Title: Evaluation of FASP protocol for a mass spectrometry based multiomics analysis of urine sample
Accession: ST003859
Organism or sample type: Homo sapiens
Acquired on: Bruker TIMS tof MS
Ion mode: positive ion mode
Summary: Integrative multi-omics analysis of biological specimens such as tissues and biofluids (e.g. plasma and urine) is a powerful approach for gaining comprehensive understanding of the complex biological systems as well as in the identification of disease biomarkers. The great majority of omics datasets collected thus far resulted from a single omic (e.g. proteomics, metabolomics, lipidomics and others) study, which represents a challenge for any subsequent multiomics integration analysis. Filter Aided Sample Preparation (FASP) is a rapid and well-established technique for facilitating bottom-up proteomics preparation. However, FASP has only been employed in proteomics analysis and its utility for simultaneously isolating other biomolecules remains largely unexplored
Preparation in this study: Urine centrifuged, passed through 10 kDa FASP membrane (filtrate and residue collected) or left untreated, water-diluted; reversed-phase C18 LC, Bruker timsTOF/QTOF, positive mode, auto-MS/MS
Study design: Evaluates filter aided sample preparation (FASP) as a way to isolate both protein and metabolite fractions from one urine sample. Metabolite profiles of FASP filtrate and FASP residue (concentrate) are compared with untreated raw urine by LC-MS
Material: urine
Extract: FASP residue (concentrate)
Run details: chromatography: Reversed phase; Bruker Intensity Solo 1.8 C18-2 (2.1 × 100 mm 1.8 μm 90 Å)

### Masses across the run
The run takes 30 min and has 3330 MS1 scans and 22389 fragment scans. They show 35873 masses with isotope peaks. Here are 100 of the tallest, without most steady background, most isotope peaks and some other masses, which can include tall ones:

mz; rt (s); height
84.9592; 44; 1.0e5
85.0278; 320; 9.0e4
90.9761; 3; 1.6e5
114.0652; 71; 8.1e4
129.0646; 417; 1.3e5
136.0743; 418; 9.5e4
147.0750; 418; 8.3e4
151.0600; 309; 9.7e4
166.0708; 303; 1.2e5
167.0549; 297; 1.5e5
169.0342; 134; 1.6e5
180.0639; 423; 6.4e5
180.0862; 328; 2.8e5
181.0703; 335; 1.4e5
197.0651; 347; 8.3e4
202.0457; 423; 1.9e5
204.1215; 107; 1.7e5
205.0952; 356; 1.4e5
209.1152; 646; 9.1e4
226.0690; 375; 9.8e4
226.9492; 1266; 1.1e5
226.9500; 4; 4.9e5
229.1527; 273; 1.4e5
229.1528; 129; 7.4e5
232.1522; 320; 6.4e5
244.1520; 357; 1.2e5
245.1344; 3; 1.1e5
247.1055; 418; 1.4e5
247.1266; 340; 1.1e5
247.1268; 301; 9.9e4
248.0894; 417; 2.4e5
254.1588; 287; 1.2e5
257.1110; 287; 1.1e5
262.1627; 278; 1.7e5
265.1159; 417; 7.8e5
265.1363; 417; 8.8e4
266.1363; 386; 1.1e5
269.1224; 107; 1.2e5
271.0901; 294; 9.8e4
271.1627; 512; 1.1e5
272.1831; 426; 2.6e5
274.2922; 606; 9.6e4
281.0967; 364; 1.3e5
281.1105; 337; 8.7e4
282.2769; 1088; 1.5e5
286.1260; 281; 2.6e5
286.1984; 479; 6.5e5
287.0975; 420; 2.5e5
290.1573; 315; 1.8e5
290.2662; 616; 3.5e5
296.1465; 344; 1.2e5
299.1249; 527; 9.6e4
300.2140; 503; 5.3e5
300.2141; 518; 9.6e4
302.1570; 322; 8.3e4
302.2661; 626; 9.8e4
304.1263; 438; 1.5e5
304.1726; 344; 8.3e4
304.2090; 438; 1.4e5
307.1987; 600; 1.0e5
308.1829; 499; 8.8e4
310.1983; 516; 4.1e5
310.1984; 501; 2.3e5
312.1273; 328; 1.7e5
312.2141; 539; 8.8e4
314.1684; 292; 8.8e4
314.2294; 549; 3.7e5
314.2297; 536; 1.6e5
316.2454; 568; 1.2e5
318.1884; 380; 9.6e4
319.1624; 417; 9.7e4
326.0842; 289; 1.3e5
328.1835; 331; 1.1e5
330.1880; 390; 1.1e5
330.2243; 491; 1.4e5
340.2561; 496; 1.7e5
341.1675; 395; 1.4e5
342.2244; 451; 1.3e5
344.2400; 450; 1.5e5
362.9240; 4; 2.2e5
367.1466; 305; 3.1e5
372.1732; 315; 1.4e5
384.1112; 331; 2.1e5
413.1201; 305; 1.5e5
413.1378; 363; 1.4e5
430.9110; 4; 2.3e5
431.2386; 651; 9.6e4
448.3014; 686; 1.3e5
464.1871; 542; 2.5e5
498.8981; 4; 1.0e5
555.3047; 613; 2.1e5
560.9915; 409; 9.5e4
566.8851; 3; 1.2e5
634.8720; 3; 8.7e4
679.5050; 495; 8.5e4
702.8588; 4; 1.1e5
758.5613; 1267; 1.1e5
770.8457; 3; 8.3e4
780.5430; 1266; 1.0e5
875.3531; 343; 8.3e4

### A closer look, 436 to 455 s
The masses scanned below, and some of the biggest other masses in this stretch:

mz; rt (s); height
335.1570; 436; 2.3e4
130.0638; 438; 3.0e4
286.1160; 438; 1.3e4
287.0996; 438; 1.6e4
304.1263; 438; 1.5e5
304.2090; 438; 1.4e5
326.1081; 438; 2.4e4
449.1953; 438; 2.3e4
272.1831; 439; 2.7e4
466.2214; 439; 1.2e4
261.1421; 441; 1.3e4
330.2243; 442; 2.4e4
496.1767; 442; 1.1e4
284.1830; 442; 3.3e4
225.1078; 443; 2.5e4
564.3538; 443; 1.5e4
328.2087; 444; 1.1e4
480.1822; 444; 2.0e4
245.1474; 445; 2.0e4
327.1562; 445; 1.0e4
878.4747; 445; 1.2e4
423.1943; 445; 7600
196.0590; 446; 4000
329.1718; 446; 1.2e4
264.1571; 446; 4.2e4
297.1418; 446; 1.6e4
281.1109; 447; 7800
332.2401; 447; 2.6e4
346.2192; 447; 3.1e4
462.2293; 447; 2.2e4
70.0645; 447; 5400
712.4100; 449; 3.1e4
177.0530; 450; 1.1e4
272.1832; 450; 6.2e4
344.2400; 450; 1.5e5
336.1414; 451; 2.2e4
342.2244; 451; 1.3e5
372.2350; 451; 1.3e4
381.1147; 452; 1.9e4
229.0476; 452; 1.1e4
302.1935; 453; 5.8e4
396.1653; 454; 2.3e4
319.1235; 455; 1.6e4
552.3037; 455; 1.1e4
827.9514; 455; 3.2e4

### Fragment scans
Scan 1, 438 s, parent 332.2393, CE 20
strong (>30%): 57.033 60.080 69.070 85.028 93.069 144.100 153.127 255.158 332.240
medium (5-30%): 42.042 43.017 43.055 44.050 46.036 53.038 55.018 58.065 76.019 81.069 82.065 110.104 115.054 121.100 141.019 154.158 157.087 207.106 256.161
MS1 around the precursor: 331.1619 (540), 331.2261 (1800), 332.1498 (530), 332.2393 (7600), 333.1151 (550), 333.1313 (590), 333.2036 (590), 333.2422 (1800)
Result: CAR 10:0;O, C17H33NO5, [M+H]+; acylcarnitine by its class-specific fragments. The places of the oxygens and of any double bond are not determined.
Peak formulas, by exact mass:
  m/z 43.017 C2H3O+
  m/z 44.050 C2H6N+
  m/z 53.038 C4H5+
  m/z 55.018 C3H3O+
  m/z 57.033 C3H5O+
  m/z 58.065 C3H8N+
  m/z 60.080 C3H10N+
  m/z 69.070 C5H9+
  m/z 81.069 C6H9+
  m/z 82.065 C5H8N+
  m/z 85.028 C4H5O2+
  m/z 93.069 C7H9+
  m/z 115.054 C9H7+
  m/z 121.100 C9H13+
  m/z 144.100 C7H14NO2+
  m/z 153.127 C10H17O+
  m/z 154.158 C10H20N+
  m/z 157.087 C11H11N+•
  m/z 255.158 C14H23O4+
  m/z 332.240 precursor

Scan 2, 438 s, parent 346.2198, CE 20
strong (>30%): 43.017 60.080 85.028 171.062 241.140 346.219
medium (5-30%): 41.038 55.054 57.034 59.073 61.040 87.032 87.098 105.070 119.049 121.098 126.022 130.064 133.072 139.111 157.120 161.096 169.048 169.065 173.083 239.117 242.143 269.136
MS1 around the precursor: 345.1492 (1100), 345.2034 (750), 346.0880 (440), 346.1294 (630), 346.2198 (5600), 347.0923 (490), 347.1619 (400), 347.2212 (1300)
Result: [M+H]+ of CAR 10:1;O2, C17H31NO6 (rule-based lipid annotation). Only the carbons, unsaturation and extra oxygens of the chain are known.
Peak formulas, by exact mass:
  m/z 41.038 C3H5+
  m/z 43.017 C2H3O+
  m/z 55.054 C4H7+
  m/z 60.080 C3H10N+
  m/z 85.028 C4H5O2+
  m/z 105.070 C8H9+
  m/z 130.064 C9H8N+
  m/z 139.111 C9H15O+
  m/z 157.120 C9H17O2+
  m/z 161.096 C11H13O+
  m/z 169.048 C8H9O4+
  m/z 173.083 C11H11NO+•
  m/z 269.136 C14H21O5+
  m/z 346.219 precursor

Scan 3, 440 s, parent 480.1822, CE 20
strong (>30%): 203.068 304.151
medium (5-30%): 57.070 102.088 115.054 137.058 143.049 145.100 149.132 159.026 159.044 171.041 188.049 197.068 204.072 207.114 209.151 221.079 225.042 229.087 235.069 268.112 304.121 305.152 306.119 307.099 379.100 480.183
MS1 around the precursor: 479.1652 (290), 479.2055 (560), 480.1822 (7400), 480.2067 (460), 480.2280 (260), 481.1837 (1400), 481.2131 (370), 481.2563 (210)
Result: Low-mass fragments fit 149.132 C11H17+, 145.100 C11H13+, 57.070 C4H9+.

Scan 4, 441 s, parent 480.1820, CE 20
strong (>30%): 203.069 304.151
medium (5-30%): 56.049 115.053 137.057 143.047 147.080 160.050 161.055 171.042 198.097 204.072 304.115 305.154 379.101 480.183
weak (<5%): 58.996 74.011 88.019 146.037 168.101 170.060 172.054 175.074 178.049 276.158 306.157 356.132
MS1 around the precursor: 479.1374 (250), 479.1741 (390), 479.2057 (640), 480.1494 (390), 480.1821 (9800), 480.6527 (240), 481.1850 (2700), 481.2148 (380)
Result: Neutral losses: C6H8O6 to 304.151. Low-mass fragments fit 115.053 C9H7+, 56.049 C3H6N+.

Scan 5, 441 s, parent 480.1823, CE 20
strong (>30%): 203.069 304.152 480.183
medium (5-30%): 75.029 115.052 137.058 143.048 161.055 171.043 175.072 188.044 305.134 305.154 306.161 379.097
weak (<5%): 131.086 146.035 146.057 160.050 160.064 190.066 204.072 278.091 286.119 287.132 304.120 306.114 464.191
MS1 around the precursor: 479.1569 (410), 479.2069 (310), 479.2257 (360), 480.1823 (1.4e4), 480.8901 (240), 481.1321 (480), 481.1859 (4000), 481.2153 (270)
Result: Neutral losses: C6H8O6 to 304.152. Low-mass fragments fit 143.048 C10H7O+.

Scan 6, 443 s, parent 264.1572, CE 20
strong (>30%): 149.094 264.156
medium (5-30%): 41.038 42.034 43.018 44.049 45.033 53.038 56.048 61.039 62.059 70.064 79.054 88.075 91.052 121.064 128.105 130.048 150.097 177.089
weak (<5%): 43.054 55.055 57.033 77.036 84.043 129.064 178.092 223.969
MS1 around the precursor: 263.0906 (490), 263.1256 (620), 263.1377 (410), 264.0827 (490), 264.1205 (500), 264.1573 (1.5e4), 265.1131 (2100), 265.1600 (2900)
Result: C15H22NO3+; most likely C15H21NO3 as [M+H]+. No structure assigned.
Ranked candidates for C15H21NO3 [M+H]+:
  1-(4-methoxyphenyl)-2-methyl-2-morpholin-4-ylpropan-1-one, COc1ccc(C(=O)C(C)(C)N2CCOCC2)cc1 (0.29)
  1-(2-methoxyphenyl)-2-methyl-2-morpholin-4-ylpropan-1-one, COc1ccccc1C(=O)C(C)(C)N1CCOCC1 (0.03)
  not listed (0.68)
Peak formulas, by exact mass:
  m/z 41.038 C3H5+
  m/z 42.034 C2H4N+
  m/z 43.018 C2H3O+
  m/z 43.054 C3H7+
  m/z 44.049 C2H6N+
  m/z 45.033 C2H5O+
  m/z 53.038 C4H5+
  m/z 55.055 C4H7+
  m/z 56.048 C3H6N+
  m/z 62.059 C2H8NO+
  m/z 70.064 C4H8N+
  m/z 79.054 C6H7+
  m/z 84.043 C4H6NO+
  m/z 88.075 C4H10NO+
  m/z 121.064 C8H9O+
  m/z 128.105 C7H14NO+
  m/z 130.048 C5H8NO3+
  m/z 149.094 C10H13O+
  m/z 177.089 C11H13O2+
  m/z 264.156 precursor

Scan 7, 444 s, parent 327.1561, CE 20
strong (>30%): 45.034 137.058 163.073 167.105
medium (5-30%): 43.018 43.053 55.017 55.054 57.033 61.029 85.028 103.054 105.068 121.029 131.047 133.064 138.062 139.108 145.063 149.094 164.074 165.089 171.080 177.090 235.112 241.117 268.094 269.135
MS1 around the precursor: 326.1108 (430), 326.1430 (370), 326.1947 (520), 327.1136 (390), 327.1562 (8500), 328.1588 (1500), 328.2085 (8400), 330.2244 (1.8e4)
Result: C20H23O4+; most likely C20H22O4 as [M+H]+. No structure assigned.
Peak formulas, by exact mass:
  m/z 43.018 C2H3O+
  m/z 43.053 C3H7+
  m/z 45.034 C2H5O+
  m/z 55.017 C3H3O+
  m/z 55.054 C4H7+
  m/z 57.033 C3H5O+
  m/z 61.029 C2H5O2+
  m/z 85.028 C4H5O2+
  m/z 103.054 C8H7+
  m/z 131.047 C9H7O+
  m/z 133.064 C9H9O+
  m/z 137.058 C8H9O2+
  m/z 145.063 C10H9O+
  m/z 167.105 C10H15O2+
  m/z 171.080 C12H11O+
  m/z 177.090 C11H13O2+

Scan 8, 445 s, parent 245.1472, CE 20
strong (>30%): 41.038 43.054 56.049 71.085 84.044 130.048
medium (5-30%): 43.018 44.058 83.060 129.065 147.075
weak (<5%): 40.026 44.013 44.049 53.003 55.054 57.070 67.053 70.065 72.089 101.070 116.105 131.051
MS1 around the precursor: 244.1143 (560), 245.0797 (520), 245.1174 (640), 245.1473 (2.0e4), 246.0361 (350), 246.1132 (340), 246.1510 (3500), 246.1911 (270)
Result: C11H21N2O4+; most likely C11H20N2O4 as [M+H]+. No structure assigned. Likely class: Carboxylic acids and derivatives.
Peak formulas, by exact mass:
  m/z 41.038 C3H5+
  m/z 43.018 C2H3O+
  m/z 43.054 C3H7+
  m/z 55.054 C4H7+
  m/z 56.049 C3H6N+
  m/z 71.085 C5H11+
  m/z 83.060 C4H7N2+
  m/z 84.044 C4H6NO+
  m/z 101.070 C4H9N2O+
  m/z 129.065 C5H9N2O2+
  m/z 130.048 C5H8NO3+
  m/z 147.075 C5H11N2O3+

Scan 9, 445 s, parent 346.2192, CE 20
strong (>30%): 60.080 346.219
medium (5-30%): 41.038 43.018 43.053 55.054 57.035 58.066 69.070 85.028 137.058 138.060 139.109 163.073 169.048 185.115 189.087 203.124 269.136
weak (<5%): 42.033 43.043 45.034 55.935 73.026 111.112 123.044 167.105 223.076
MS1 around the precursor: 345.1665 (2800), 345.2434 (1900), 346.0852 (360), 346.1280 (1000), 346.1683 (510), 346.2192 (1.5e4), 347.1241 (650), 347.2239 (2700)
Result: Level 3: CAR 10:1;O2 | C17H31NO6 | [M+H]+. Only the carbons, unsaturation and extra oxygens of the chain are known.
Peak formulas, by exact mass:
  m/z 41.038 C3H5+
  m/z 42.033 C2H4N+
  m/z 43.018 C2H3O+
  m/z 43.053 C3H7+
  m/z 45.034 C2H5O+
  m/z 55.054 C4H7+
  m/z 60.080 C3H10N+
  m/z 69.070 C5H9+
  m/z 85.028 C4H5O2+
  m/z 123.044 C7H7O2+
  m/z 137.058 C8H9O2+
  m/z 167.105 C10H15O2+
  m/z 169.048 C8H9O4+
  m/z 185.115 C10H17O3+
  m/z 269.136 C14H21O5+
  m/z 346.219 precursor

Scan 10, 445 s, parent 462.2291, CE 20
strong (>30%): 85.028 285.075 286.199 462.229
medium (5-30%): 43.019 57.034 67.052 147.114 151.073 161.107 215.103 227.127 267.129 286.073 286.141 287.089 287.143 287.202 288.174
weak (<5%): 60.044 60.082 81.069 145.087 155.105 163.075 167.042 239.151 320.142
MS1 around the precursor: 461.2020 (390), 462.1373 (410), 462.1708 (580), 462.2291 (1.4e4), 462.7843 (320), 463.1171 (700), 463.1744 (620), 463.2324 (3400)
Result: Tentative composition C21H36NO10+.
Peak formulas, by exact mass:
  m/z 57.034 C3H5O+
  m/z 60.044 C2H6NO+
  m/z 81.069 C6H9+
  m/z 85.028 C4H5O2+
  m/z 151.073 C9H11O2+
  m/z 155.105 C9H15O2+
  m/z 163.075 C10H11O2+
  m/z 286.199 C15H28NO4+
  m/z 462.229 precursor

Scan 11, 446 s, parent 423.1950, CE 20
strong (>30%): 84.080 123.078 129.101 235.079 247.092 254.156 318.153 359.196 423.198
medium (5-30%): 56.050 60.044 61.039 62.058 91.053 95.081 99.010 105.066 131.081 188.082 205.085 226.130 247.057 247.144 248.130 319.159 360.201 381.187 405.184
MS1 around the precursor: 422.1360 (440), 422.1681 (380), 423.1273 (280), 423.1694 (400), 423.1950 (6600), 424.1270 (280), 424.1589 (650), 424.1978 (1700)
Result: Neutral losses: H2O to 405.184. Low-mass fragments fit 131.081 C5H11N2O2+, 129.101 C6H13N2O+, 105.066 C3H9N2O2+, 84.080 C5H10N+, 60.044 C2H6NO+.

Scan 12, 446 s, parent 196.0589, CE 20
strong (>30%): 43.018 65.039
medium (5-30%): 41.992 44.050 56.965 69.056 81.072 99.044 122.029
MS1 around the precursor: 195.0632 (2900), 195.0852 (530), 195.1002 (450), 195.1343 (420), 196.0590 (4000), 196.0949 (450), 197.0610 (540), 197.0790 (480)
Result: The ion is C9H10NO4+.
Peak formulas, by exact mass:
  m/z 43.018 C2H3O+
  m/z 65.039 C5H5+
  m/z 99.044 C5H7O2+

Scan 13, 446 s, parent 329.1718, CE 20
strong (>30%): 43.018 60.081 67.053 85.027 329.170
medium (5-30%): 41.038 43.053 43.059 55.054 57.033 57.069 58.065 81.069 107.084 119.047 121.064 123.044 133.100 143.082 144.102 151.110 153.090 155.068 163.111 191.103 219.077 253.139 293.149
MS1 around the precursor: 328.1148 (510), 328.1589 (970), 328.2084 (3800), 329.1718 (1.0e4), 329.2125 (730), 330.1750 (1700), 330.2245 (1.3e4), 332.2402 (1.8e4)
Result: Low-mass fragments fit 163.111 C11H15O+, 153.090 C9H13O2+, 133.100 C10H13+, 121.064 C8H9O+, 81.069 C6H9+, 67.053 C5H7+, 60.081 C3H10N+, 58.065 C3H8N+, 57.069 C4H9+, 57.033 C3H5O+, 55.054 C4H7+, 43.018 C2H3O+, 41.038 C3H5+.

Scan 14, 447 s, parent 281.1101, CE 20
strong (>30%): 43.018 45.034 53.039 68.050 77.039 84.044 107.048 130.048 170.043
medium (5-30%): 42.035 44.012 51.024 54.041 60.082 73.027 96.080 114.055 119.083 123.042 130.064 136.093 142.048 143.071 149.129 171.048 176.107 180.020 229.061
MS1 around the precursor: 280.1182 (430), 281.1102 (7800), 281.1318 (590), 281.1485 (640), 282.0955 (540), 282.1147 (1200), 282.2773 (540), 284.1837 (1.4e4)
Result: Low-mass fragments fit 130.064 C9H8N+, 84.044 C4H6NO+, 53.039 C4H5+.

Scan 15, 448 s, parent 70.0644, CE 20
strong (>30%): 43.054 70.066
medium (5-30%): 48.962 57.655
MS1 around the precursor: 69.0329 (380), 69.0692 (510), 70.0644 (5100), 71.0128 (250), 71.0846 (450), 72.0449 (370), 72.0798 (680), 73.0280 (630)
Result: The ion is C4H8N+. This scan alone may not settle the call.
Peak formulas, by exact mass:
  m/z 43.054 C3H7+
  m/z 70.066 precursor

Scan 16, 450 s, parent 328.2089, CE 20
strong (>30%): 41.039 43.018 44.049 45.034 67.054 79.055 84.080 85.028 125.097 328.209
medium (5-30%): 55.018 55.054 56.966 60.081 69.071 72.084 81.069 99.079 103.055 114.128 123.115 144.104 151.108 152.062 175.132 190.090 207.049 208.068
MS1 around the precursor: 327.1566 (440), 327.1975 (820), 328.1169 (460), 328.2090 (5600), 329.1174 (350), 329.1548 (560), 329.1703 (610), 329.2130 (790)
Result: CAR 10:2;O, C17H29NO5, [M+H]+; acylcarnitine by its class-specific fragments. Only the carbons, unsaturation and extra oxygens of the chain are known.
Peak formulas, by exact mass:
  m/z 41.039 C3H5+
  m/z 43.018 C2H3O+
  m/z 44.049 C2H6N+
  m/z 45.034 C2H5O+
  m/z 55.018 C3H3O+
  m/z 55.054 C4H7+
  m/z 60.081 C3H10N+
  m/z 67.054 C5H7+
  m/z 81.069 C6H9+
  m/z 84.080 C5H10N+
  m/z 85.028 C4H5O2+
  m/z 99.079 C6H11O+
  m/z 175.132 C9H19O3+
  m/z 328.209 precursor

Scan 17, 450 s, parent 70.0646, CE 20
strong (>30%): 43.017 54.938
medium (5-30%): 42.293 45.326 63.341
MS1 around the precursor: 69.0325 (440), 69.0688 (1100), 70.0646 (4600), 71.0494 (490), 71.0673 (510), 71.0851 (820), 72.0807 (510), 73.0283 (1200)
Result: The ion is C4H8N+. This scan alone may not settle the call. Much of the strong signal is not assigned to this ion.

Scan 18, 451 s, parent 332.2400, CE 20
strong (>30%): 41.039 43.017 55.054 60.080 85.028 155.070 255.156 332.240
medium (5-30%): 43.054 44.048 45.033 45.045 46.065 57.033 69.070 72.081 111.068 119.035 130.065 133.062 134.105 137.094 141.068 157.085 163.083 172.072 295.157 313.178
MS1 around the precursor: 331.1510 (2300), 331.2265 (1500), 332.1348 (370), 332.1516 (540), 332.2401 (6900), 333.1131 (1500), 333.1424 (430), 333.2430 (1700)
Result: acylcarnitine; CAR 10:0;O; C17H33NO5; [M+H]+.
Peak formulas, by exact mass:
  m/z 41.039 C3H5+
  m/z 43.017 C2H3O+
  m/z 43.054 C3H7+
  m/z 44.048 C2H6N+
  m/z 45.033 C2H5O+
  m/z 46.065 C2H8N+
  m/z 55.054 C4H7+
  m/z 57.033 C3H5O+
  m/z 60.080 C3H10N+
  m/z 69.070 C5H9+
  m/z 72.081 C4H10N+
  m/z 85.028 C4H5O2+
  m/z 119.035 C7H5NO+•
  m/z 141.068 C11H9+
  m/z 155.070 C8H11O3+
  m/z 157.085 C8H13O3+
  m/z 332.240 precursor

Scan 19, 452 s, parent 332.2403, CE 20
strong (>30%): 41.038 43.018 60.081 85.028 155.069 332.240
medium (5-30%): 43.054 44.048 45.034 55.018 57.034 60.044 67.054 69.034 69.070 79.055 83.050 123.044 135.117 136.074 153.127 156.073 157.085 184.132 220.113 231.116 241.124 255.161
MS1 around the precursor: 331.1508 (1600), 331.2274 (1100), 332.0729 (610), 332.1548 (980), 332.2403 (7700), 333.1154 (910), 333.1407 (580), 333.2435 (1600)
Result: Lipid: CAR 10:0;O (C17H33NO5, [M+H]+).
Peak formulas, by exact mass:
  m/z 41.038 C3H5+
  m/z 43.018 C2H3O+
  m/z 43.054 C3H7+
  m/z 45.034 C2H5O+
  m/z 55.018 C3H3O+
  m/z 60.044 C2H6NO+
  m/z 60.081 C3H10N+
  m/z 67.054 C5H7+
  m/z 69.070 C5H9+
  m/z 85.028 C4H5O2+
  m/z 123.044 C7H7O2+
  m/z 136.074 C8H10NO+
  m/z 155.069 C8H11O3+
  m/z 157.085 C8H13O3+
  m/z 184.132 C10H18NO2+
  m/z 332.240 precursor

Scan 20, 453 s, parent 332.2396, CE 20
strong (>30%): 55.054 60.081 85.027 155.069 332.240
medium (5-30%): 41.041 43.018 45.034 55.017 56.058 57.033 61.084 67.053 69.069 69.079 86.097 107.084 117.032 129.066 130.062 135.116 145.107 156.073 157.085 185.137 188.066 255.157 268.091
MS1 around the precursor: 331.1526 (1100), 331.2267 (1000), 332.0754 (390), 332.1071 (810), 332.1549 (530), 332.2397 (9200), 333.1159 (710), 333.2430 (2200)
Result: Level 3: CAR 10:0;O | C17H33NO5 | [M+H]+.
Peak formulas, by exact mass:
  m/z 43.018 C2H3O+
  m/z 45.034 C2H5O+
  m/z 55.017 C3H3O+
  m/z 55.054 C4H7+
  m/z 57.033 C3H5O+
  m/z 60.081 C3H10N+
  m/z 67.053 C5H7+
  m/z 69.069 C5H9+
  m/z 85.027 C4H5O2+
  m/z 86.097 C5H12N+
  m/z 107.084 C8H11+
  m/z 117.032 C8H5O+
  m/z 135.116 C10H15+
  m/z 155.069 C8H11O3+
  m/z 157.085 C8H13O3+
  m/z 255.157 C14H23O4+
  m/z 332.240 precursor

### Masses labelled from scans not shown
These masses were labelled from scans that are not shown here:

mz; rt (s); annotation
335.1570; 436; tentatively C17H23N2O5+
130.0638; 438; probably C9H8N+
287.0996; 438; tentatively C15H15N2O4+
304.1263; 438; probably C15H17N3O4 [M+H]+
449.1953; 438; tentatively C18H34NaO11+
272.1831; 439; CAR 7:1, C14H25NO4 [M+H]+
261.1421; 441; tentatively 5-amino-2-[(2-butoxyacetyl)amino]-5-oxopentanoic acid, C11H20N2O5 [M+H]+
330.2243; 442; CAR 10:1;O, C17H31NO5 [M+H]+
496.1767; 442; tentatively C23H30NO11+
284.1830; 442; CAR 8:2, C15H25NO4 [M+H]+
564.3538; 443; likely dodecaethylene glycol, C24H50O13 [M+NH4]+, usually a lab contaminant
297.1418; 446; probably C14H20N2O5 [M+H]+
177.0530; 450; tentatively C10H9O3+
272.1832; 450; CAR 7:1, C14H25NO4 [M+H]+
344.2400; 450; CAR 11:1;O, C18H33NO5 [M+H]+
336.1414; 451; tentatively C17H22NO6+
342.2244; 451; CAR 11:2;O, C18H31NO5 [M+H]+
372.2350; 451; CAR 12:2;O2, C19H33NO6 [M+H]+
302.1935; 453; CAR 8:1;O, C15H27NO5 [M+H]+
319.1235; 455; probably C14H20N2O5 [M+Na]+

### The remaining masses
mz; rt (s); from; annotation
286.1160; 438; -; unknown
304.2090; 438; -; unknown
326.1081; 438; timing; probably [M+Na]+ of the molecule that gives 304.1263 (C15H17N3O4)
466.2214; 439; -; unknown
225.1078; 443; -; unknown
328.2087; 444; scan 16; CAR 10:2;O, C17H29NO5 [M+H]+
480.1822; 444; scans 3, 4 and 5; unknown
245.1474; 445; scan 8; probably C11H20N2O4 [M+H]+
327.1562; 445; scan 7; probably C20H22O4 [M+H]+
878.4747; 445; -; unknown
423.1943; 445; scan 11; unknown
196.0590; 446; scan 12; C9H10NO4+
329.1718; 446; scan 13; unknown
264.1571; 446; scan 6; probably C15H21NO3 [M+H]+
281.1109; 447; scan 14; unknown
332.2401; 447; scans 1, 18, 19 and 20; CAR 10:0;O, C17H33NO5 [M+H]+
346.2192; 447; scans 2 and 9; CAR 10:1;O2, C17H31NO6 [M+H]+
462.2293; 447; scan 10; tentatively C21H36NO10+
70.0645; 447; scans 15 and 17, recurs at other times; probably C4H8N+ (perhaps background, or a peak's tail)
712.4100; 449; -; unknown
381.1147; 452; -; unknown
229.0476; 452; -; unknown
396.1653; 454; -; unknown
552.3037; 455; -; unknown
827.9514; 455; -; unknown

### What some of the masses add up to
- At 438 s, 2 masses probably come from one molecule, C15H17N3O4: 304.1263 [M+H]+ and 326.1081 [M+Na]+.